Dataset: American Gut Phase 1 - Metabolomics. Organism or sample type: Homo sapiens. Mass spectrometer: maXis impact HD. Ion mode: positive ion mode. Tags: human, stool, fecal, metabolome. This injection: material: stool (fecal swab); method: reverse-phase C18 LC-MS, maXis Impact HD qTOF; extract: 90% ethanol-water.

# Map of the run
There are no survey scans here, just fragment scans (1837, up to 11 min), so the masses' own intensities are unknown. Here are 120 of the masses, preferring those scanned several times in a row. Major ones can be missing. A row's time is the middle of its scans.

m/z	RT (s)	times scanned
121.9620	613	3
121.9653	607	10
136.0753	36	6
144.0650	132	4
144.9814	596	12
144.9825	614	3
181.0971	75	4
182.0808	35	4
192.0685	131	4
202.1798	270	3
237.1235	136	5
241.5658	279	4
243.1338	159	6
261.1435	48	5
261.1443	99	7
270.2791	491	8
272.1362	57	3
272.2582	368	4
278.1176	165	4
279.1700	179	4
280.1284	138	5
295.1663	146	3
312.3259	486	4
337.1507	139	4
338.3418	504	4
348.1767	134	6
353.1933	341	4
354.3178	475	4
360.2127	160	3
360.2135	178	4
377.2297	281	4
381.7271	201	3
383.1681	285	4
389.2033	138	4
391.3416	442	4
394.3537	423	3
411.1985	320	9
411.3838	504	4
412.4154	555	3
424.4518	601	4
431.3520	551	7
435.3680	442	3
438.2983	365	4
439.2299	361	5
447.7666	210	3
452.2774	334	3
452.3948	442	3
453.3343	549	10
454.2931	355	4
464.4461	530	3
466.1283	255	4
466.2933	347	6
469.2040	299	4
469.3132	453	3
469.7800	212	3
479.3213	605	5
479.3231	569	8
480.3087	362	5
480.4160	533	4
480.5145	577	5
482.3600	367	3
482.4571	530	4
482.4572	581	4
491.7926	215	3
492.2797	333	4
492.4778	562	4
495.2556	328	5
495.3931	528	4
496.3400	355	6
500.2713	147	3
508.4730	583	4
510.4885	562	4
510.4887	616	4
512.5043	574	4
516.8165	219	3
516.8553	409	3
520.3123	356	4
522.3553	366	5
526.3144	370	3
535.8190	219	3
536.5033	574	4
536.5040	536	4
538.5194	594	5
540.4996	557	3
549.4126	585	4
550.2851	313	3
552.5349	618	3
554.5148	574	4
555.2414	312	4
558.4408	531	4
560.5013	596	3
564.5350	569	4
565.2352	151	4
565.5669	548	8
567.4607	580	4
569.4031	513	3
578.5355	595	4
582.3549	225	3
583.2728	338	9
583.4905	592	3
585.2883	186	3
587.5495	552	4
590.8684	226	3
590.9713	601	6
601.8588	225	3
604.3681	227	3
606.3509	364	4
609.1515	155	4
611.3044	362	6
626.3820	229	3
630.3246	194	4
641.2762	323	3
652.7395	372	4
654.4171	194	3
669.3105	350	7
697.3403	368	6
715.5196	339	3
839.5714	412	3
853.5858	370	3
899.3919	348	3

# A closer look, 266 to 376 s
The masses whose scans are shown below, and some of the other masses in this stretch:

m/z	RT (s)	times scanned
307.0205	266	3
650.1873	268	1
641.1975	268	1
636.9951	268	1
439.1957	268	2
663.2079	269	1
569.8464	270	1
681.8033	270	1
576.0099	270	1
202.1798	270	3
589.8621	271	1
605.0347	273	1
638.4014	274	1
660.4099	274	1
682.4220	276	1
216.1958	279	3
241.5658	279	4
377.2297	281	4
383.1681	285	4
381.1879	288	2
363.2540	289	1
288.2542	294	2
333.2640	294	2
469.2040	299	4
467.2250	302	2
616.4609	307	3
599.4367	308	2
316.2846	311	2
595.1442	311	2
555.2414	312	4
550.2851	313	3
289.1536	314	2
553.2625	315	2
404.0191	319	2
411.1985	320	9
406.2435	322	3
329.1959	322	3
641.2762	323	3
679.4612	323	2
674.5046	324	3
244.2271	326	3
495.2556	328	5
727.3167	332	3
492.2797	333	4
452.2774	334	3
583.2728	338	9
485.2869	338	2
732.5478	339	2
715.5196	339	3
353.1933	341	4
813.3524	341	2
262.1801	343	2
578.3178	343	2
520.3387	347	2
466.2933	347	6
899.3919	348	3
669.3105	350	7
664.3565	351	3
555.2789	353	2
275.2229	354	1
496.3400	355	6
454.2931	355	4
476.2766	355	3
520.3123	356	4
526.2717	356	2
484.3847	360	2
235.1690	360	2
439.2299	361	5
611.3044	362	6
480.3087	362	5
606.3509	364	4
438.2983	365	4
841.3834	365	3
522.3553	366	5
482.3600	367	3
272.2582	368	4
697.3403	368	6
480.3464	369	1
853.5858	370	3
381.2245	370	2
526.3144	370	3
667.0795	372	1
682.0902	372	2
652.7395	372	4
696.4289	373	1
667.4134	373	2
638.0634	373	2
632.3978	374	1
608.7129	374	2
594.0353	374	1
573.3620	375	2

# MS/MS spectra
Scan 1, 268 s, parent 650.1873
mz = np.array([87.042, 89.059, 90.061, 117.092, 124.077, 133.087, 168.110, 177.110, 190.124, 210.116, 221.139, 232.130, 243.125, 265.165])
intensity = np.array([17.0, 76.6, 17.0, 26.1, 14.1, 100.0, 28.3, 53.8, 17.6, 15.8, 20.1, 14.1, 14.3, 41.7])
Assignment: Low-mass fragments fit 117.092 C6H13O2+, 89.059 C4H9O2+. Commonly read as 89.059 (polyethylene glycol unit), though other structures fit.

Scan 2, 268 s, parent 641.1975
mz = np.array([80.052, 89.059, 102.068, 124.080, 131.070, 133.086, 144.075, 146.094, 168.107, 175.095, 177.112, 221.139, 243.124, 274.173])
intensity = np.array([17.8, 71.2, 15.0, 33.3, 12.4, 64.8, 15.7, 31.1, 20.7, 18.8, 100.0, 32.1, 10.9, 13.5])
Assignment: Low-mass fragments fit 89.059 C4H9O2+. Commonly read as 89.059 (polyethylene glycol unit), though other structures fit.

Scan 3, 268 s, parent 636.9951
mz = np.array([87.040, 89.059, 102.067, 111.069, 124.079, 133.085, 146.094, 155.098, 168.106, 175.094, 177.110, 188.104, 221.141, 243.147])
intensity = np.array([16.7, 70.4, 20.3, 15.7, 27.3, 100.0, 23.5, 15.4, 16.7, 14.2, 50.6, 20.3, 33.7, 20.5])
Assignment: Low-mass fragments fit 89.059 C4H9O2+. Commonly read as 89.059 (polyethylene glycol unit), though other structures fit.

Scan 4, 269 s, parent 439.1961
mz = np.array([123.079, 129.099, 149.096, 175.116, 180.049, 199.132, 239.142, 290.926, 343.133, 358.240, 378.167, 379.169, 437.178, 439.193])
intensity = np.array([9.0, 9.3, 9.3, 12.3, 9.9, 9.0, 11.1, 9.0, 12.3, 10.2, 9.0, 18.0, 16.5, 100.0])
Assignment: Tentative composition C20H32NaO9+. This scan alone may not settle the call.

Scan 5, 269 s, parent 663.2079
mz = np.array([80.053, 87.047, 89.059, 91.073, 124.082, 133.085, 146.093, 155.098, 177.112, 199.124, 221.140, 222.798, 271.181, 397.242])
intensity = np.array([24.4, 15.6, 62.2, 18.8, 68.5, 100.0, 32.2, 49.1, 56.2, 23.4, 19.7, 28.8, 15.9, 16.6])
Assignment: Low-mass fragments fit 89.059 C4H9O2+. Commonly read as 89.059 (polyethylene glycol unit), though other structures fit.

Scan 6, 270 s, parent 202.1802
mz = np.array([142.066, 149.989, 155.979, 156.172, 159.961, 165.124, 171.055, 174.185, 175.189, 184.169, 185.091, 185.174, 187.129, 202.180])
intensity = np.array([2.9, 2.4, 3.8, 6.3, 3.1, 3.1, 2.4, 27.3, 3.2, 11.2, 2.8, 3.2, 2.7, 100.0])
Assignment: C11H24NO2+; most likely C11H23NO2 as [M+H]+. No structure assigned.
Fragment ions: 174.185 = C10H24NO+ loss of CO | 184.169 = C11H22NO+ loss of H2O | 202.180 = precursor

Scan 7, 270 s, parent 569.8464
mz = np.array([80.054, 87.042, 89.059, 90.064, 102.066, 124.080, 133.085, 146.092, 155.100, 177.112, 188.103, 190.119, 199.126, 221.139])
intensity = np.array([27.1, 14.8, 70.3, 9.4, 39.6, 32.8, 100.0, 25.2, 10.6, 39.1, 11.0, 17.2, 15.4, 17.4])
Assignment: Low-mass fragments fit 89.059 C4H9O2+. Commonly read as 89.059 (polyethylene glycol unit), though other structures fit.

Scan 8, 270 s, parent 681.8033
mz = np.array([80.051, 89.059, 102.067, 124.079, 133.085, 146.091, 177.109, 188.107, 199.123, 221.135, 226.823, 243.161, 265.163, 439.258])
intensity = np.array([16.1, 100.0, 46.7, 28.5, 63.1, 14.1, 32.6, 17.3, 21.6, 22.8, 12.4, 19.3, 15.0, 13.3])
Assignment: Low-mass fragments fit 89.059 C4H9O2+. Commonly read as 89.059 (polyethylene glycol unit), though other structures fit.

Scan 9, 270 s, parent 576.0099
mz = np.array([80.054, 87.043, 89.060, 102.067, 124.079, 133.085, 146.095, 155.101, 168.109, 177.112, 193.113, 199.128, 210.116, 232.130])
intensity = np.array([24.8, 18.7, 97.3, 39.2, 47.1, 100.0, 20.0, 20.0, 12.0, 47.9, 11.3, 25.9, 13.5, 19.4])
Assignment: Low-mass fragments fit 89.060 C4H9O2+, 87.043 C4H7O2+. Commonly read as 89.060 (polyethylene glycol unit), though other structures fit.

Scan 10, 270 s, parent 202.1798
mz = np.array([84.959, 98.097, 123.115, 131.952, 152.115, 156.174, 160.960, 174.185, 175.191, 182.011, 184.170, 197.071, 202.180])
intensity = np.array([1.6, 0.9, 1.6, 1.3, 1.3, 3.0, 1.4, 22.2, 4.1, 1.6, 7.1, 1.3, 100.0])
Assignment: C11H24NO2+; most likely C11H23NO2 as [M+H]+. No structure assigned. This scan alone may not settle the call.
Fragment ions: 98.097 = C6H12N+ | 156.174 = C10H22N+ loss of CH2O2 | 174.185 = C10H24NO+ loss of CO | 202.180 = precursor

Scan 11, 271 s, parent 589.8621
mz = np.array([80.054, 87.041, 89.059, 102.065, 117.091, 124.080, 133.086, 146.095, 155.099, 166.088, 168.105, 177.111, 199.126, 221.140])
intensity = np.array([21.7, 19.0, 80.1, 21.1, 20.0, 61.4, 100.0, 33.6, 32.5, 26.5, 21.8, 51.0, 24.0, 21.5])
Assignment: Low-mass fragments fit 133.086 C6H13O3+, 117.091 C6H13O2+, 102.065 C3H8N3O+, 89.059 C4H9O2+. Commonly read as 133.086 (polyethylene glycol unit), 89.059 (polyethylene glycol unit), though other structures fit.

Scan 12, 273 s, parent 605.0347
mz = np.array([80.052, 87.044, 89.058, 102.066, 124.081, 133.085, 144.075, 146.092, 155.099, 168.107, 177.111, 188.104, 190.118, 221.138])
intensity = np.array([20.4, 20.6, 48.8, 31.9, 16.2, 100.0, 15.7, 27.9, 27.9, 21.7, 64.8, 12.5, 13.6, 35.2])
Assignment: Low-mass fragments fit 146.092 C5H12N3O2+, 144.075 C5H10N3O2+, 89.058 C4H9O2+, 87.044 C4H7O2+. Commonly read as 89.058 (polyethylene glycol unit), though other structures fit.

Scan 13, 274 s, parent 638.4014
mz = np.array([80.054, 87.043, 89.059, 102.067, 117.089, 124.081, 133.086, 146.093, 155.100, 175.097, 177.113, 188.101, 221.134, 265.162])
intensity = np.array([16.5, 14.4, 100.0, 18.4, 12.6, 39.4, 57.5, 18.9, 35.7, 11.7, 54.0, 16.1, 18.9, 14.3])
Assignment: Low-mass fragments fit 133.086 C6H13O3+, 89.059 C4H9O2+, 87.043 C4H7O2+. Commonly read as 133.086 (polyethylene glycol unit), 89.059 (polyethylene glycol unit), though other structures fit.

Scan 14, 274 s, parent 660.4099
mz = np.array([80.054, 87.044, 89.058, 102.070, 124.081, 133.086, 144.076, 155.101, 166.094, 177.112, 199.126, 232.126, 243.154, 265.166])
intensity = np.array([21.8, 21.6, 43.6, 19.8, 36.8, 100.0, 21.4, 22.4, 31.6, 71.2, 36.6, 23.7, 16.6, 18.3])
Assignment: Low-mass fragments fit 144.076 C5H10N3O2+, 133.086 C6H13O3+, 87.044 C4H7O2+. Commonly read as 133.086 (polyethylene glycol unit), though other structures fit.

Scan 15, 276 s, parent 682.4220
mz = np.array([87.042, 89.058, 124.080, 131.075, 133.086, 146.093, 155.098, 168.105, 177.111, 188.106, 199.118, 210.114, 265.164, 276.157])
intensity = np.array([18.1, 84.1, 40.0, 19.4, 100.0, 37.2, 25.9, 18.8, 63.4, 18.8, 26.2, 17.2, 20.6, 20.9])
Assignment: Low-mass fragments fit 133.086 C6H13O3+. Commonly read as 133.086 (polyethylene glycol unit), though other structures fit.

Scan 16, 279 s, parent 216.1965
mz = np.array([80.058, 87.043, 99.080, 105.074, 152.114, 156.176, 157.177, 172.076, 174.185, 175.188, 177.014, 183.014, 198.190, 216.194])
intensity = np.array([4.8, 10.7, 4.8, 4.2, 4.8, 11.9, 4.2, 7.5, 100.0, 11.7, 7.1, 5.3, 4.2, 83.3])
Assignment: C12H26NO2+; most likely C12H25NO2 as [M+H]+. No structure assigned. This scan alone may not settle the call.
Fragment ions: 99.080 = C6H11O+ | 174.185 = C10H24NO+ loss of C2H2O | 216.194 = precursor
Ranked candidates for C12H25NO2 [M+H]+: CC(=O)NCCCCCCCCCCO (in silico) 13% | CCCCCCCCN(CCO)C(C)=O (in silico) 4% | none of these 83%

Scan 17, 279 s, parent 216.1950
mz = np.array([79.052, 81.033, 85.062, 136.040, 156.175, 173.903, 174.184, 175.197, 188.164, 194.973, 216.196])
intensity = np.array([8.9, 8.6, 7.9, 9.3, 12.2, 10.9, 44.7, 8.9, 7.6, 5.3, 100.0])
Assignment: C12H26NO2+; most likely C12H25NO2 as [M+H]+. No structure assigned. This scan alone may not settle the call.
Fragment ions: 81.033 = C5H5O+ | 156.175 = C10H22N+ loss of C2H4O2 | 174.184 = C10H24NO+ loss of C2H2O | 188.164 = C10H22NO2+ loss of C2H4 | 216.196 = precursor
Ranked candidates for C12H25NO2 [M+H]+: CC(=O)NCCCCCCCCCCO (in silico) 13% | CCCCCCCCN(CCO)C(C)=O (in silico) 5% | none of these 82%

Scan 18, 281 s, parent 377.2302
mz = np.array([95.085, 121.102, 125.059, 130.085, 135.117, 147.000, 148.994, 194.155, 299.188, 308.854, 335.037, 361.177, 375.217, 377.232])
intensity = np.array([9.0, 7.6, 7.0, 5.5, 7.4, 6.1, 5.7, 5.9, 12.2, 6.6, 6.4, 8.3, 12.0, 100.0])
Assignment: Low-mass fragments fit 135.117 C10H15+, 121.102 C9H13+, 95.085 C7H11+.

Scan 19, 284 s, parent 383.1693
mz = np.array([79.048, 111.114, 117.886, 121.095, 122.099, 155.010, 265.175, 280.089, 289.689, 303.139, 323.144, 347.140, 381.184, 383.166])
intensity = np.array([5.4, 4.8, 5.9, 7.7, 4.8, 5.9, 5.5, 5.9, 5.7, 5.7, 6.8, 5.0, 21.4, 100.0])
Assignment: Tentative composition C17H28NaO8+. This scan alone may not settle the call.

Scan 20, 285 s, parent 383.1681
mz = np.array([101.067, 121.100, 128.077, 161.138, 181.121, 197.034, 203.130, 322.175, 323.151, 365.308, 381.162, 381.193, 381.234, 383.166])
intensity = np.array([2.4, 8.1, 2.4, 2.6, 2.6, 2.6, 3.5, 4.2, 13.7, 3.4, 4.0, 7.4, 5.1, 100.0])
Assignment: Tentative composition C17H28NaO8+. This scan alone may not settle the call.

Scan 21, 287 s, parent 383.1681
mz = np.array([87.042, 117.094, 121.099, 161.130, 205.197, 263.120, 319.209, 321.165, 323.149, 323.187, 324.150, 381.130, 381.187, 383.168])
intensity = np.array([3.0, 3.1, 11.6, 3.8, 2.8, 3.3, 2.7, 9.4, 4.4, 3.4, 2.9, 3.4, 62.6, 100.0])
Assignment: Tentative composition C17H28NaO8+. This scan alone may not settle the call.

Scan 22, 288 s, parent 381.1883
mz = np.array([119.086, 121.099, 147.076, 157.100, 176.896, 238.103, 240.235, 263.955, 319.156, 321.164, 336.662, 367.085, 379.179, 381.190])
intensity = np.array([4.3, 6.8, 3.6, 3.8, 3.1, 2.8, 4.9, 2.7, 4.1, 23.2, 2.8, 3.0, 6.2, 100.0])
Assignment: Low-mass fragments fit 157.100 C12H13+, 147.076 C5H11N2O3+.

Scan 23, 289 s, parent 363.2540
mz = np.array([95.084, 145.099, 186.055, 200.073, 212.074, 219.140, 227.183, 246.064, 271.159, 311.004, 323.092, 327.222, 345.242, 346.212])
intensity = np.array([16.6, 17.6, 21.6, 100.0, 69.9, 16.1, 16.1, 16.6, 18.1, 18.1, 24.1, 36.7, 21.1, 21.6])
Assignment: Tentative composition C22H35O4+. Much of the strong signal is not assigned to this ion.

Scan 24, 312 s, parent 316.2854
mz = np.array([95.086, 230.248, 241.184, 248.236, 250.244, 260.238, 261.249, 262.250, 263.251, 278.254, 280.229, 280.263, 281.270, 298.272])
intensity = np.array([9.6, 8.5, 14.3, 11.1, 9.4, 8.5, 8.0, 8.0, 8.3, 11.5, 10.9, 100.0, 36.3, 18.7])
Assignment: Composition C18H38NO3+; not identified further.
Fragment ions: 95.086 = C7H11+ | 230.248 = C14H32NO+ loss of C4H6O2 | 248.236 = C17H30N+ | 280.263 = C18H34NO+ loss of 2 H2O | 298.272 = C18H36NO2+ loss of H2O

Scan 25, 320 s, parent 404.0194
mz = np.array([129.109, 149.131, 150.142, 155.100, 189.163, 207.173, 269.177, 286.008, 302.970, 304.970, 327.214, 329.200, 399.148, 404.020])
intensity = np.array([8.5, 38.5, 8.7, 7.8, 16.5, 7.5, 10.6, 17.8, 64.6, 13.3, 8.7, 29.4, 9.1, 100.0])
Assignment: Low-mass fragments fit 149.131 C11H17+.

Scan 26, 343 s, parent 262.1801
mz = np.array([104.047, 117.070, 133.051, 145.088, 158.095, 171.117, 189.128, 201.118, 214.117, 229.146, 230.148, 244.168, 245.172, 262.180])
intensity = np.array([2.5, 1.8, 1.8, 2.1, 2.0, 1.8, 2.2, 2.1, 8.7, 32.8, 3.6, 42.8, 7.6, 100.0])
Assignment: C16H24NO2+; most likely C16H23NO2 as [M+H]+. No structure assigned.
Fragment ions: 117.070 = C9H9+ | 158.095 = C11H12N+ | 171.117 = C13H15+ loss of C3H9NO2 | 229.146 = C15H19NO+• | 244.168 = C16H22NO+ loss of H2O | 262.180 = precursor

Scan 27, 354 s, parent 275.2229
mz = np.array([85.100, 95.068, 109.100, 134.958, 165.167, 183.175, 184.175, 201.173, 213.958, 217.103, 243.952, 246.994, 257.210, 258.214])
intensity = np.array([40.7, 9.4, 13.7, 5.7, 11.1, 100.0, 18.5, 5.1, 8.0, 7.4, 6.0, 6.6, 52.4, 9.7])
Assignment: Candidate ion formulas, none certain: C15H31O4+, score 0.89. The first would be C15H30O4 as [M+H]+. Assuming C15H31O4+: assigned product ions: 257.210 C15H29O3+, 183.175 C12H23O+, 109.100 C8H13+, 85.100 C6H13+.

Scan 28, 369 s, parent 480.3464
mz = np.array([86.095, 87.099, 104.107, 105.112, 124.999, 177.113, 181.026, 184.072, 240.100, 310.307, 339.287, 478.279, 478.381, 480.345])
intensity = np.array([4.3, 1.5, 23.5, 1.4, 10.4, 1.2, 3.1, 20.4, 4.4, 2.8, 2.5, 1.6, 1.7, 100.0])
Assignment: C24H51NO6P+; most likely C24H50NO6P as [M+H]+. No structure assigned.
Fragment ions: 86.095 = C5H12N+ | 104.107 = C5H14NO+ | 124.999 = C2H6O4P+ | 181.026 = C5H10O5P+ | 184.072 = C5H15NO4P+ | 339.287 = C21H39O3+ | 480.345 = precursor

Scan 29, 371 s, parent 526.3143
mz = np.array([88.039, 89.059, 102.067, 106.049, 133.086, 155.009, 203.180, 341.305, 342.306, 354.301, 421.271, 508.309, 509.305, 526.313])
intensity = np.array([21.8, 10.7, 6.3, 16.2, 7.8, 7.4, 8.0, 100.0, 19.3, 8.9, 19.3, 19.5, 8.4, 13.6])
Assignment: Probably LPS 18:0, C24H48NO9P, as [M+H]+.
Fragment ions: 88.039 = C3H6NO2+ | 89.059 = C4H9O2+ | 106.049 = C3H8NO3+ | 133.086 = C6H13O3+ | 155.009 = C3H8O5P+ | 203.180 = C15H23+ | 341.305 = C21H41O3+ | 354.301 = C21H40NO3+ | 421.271 = C21H42O6P+ | 526.313 = precursor

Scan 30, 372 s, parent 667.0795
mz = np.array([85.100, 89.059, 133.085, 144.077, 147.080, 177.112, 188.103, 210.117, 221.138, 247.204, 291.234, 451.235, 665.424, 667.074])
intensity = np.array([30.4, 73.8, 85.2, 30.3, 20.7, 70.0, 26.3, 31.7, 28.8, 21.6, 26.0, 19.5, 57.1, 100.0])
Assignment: Low-mass fragments fit 89.059 C4H9O2+, 85.100 C6H13+. Commonly read as 89.059 (polyethylene glycol unit), though other structures fit.

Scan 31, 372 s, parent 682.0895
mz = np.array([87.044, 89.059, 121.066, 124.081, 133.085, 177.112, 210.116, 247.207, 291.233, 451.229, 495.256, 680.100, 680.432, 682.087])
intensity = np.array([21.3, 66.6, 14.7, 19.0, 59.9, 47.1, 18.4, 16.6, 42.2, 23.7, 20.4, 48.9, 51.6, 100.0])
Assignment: Low-mass fragments fit 89.059 C4H9O2+, 87.044 C4H7O2+. Commonly read as 89.059 (polyethylene glycol unit), though other structures fit.

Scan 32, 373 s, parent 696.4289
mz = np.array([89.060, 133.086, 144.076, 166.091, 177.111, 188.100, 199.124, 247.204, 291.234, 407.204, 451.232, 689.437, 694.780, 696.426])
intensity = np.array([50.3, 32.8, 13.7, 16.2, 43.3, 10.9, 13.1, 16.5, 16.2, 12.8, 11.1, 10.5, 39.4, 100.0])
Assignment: Low-mass fragments fit 144.076 C5H10N3O2+, 133.086 C6H13O3+, 89.060 C4H9O2+. Commonly read as 133.086 (polyethylene glycol unit), 89.060 (polyethylene glycol unit), though other structures fit.

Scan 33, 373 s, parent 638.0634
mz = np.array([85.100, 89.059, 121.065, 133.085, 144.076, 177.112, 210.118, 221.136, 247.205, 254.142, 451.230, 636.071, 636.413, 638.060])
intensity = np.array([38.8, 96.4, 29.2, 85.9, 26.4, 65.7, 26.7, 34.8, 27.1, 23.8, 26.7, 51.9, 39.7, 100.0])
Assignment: Low-mass fragments fit 144.076 C5H10N3O2+, 121.065 C8H9O+, 89.059 C4H9O2+, 85.100 C6H13+. Commonly read as 89.059 (polyethylene glycol unit), though other structures fit.

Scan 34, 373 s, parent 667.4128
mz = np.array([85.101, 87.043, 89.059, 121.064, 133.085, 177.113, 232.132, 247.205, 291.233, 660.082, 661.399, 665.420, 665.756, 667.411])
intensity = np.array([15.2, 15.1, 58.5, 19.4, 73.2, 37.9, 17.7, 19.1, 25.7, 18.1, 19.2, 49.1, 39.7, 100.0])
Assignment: Low-mass fragments fit 89.059 C4H9O2+, 87.043 C4H7O2+, 85.101 C6H13+. Commonly read as 89.059 (polyethylene glycol unit), though other structures fit.

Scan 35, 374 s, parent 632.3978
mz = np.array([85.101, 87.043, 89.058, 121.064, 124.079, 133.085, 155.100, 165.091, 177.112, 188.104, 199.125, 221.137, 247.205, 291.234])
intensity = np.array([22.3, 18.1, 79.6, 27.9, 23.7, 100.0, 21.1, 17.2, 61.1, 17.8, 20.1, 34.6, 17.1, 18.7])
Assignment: Tentative composition C32H58NO11+. This scan alone may not settle the call.
Fragment ions: 85.101 = C6H13+ | 87.043 = C4H7O2+ | 89.058 = C4H9O2+ | 121.064 = C8H9O+ | 133.085 = C6H13O3+ | 165.091 = C10H13O2+ | 221.137 = C10H21O5+ | 247.205 = C17H27O+

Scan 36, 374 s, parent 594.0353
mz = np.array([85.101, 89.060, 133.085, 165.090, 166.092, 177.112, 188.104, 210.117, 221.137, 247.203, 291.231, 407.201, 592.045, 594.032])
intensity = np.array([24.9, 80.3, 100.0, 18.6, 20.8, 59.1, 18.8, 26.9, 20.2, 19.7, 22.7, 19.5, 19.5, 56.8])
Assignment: Low-mass fragments fit 89.060 C4H9O2+, 85.101 C6H13+. Commonly read as 89.060 (polyethylene glycol unit), though other structures fit.

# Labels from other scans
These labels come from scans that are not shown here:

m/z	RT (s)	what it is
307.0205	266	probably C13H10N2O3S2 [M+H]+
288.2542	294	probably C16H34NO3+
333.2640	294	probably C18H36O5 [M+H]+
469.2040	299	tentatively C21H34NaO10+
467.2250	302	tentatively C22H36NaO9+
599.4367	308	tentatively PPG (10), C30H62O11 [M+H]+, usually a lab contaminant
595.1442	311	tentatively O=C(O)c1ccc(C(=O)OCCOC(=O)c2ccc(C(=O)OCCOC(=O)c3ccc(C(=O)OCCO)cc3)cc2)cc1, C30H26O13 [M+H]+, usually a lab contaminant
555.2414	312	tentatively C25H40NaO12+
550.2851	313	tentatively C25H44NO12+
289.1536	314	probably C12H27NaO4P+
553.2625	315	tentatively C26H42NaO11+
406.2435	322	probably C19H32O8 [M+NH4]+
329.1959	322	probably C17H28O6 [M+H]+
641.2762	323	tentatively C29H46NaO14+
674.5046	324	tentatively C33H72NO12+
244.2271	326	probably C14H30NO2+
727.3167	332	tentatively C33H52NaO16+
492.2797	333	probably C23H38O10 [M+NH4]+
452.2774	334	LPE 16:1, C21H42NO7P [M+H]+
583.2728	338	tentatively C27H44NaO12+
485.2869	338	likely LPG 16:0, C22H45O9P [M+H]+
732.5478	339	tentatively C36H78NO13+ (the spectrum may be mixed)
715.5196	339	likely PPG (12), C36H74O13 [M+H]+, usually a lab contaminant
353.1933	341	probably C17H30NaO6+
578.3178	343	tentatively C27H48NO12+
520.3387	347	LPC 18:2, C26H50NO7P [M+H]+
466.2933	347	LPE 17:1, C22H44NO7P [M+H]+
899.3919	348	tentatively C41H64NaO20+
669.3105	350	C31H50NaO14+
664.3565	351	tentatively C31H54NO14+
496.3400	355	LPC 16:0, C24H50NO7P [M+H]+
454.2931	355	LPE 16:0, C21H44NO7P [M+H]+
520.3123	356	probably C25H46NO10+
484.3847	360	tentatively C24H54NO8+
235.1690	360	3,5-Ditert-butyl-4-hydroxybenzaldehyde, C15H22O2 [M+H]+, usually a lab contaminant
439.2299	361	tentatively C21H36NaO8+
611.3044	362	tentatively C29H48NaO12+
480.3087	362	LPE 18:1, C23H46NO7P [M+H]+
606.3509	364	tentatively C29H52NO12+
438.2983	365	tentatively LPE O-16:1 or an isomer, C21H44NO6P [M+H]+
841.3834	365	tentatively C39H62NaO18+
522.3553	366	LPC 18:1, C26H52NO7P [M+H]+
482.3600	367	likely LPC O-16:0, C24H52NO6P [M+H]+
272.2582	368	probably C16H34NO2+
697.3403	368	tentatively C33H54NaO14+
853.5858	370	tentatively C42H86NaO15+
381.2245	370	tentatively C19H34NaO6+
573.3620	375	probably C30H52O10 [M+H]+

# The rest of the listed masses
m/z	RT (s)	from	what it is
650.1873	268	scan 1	unassigned
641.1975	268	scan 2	unassigned
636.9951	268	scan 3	unassigned
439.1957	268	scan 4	tentatively C20H32NaO9+
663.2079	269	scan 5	unassigned
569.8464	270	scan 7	unassigned
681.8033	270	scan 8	unassigned
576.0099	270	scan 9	unassigned
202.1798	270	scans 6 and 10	probably C11H23NO2 [M+H]+
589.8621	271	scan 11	unassigned
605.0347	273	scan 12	unassigned
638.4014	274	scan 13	unassigned
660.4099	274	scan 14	unassigned
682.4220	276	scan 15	unassigned
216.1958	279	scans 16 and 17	probably C12H25NO2 [M+H]+
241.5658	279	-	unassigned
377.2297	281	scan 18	unassigned
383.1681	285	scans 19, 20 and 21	tentatively C17H28NaO8+
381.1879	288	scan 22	unassigned
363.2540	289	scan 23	tentatively C22H35O4+ (the spectrum may be mixed)
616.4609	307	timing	probably [M+NH4]+ of the molecule that gives 599.4367 (tentatively PPG (10)), usually a lab contaminant
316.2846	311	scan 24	C18H38NO3+
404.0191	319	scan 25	unassigned
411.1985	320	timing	probably [M+Na]+ of the molecule that gives 406.2435 (C19H32O8)
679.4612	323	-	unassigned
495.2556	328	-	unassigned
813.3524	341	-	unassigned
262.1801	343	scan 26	probably C16H23NO2 [M+H]+
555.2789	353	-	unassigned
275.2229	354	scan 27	unassigned
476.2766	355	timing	probably [M+Na]+ of the molecule that gives 454.2931 (LPE 16:0)
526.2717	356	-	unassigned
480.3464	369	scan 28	probably C24H50NO6P [M+H]+
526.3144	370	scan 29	likely LPS 18:0, C24H48NO9P [M+H]+
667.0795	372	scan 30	unassigned
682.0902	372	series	likely an ethoxylated polymer, in a series 44.026 Da apart in neutral mass
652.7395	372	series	likely an ethoxylated polymer, in a series 44.026 Da apart in neutral mass
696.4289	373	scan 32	unassigned
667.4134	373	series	likely an ethoxylated polymer, in a series 44.026 Da apart in neutral mass
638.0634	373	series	likely an ethoxylated polymer, in a series 44.026 Da apart in neutral mass
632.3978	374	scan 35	tentatively C32H58NO11+
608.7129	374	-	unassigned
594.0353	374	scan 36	unassigned

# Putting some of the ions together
- At 308 s, 2 masses probably come from one molecule, tentatively PPG (10) (C30H62O11), usually a lab contaminant: 599.4367 [M+H]+ and 616.4609 [M+NH4]+.
- At 322 s, 2 masses probably come from one molecule, C19H32O8: 406.2435 [M+NH4]+ and 411.1985 [M+Na]+.
- At 355 s, 2 masses probably come from one molecule, LPE 16:0 (C21H44NO7P): 454.2931 [M+H]+ and 476.2766 [M+Na]+.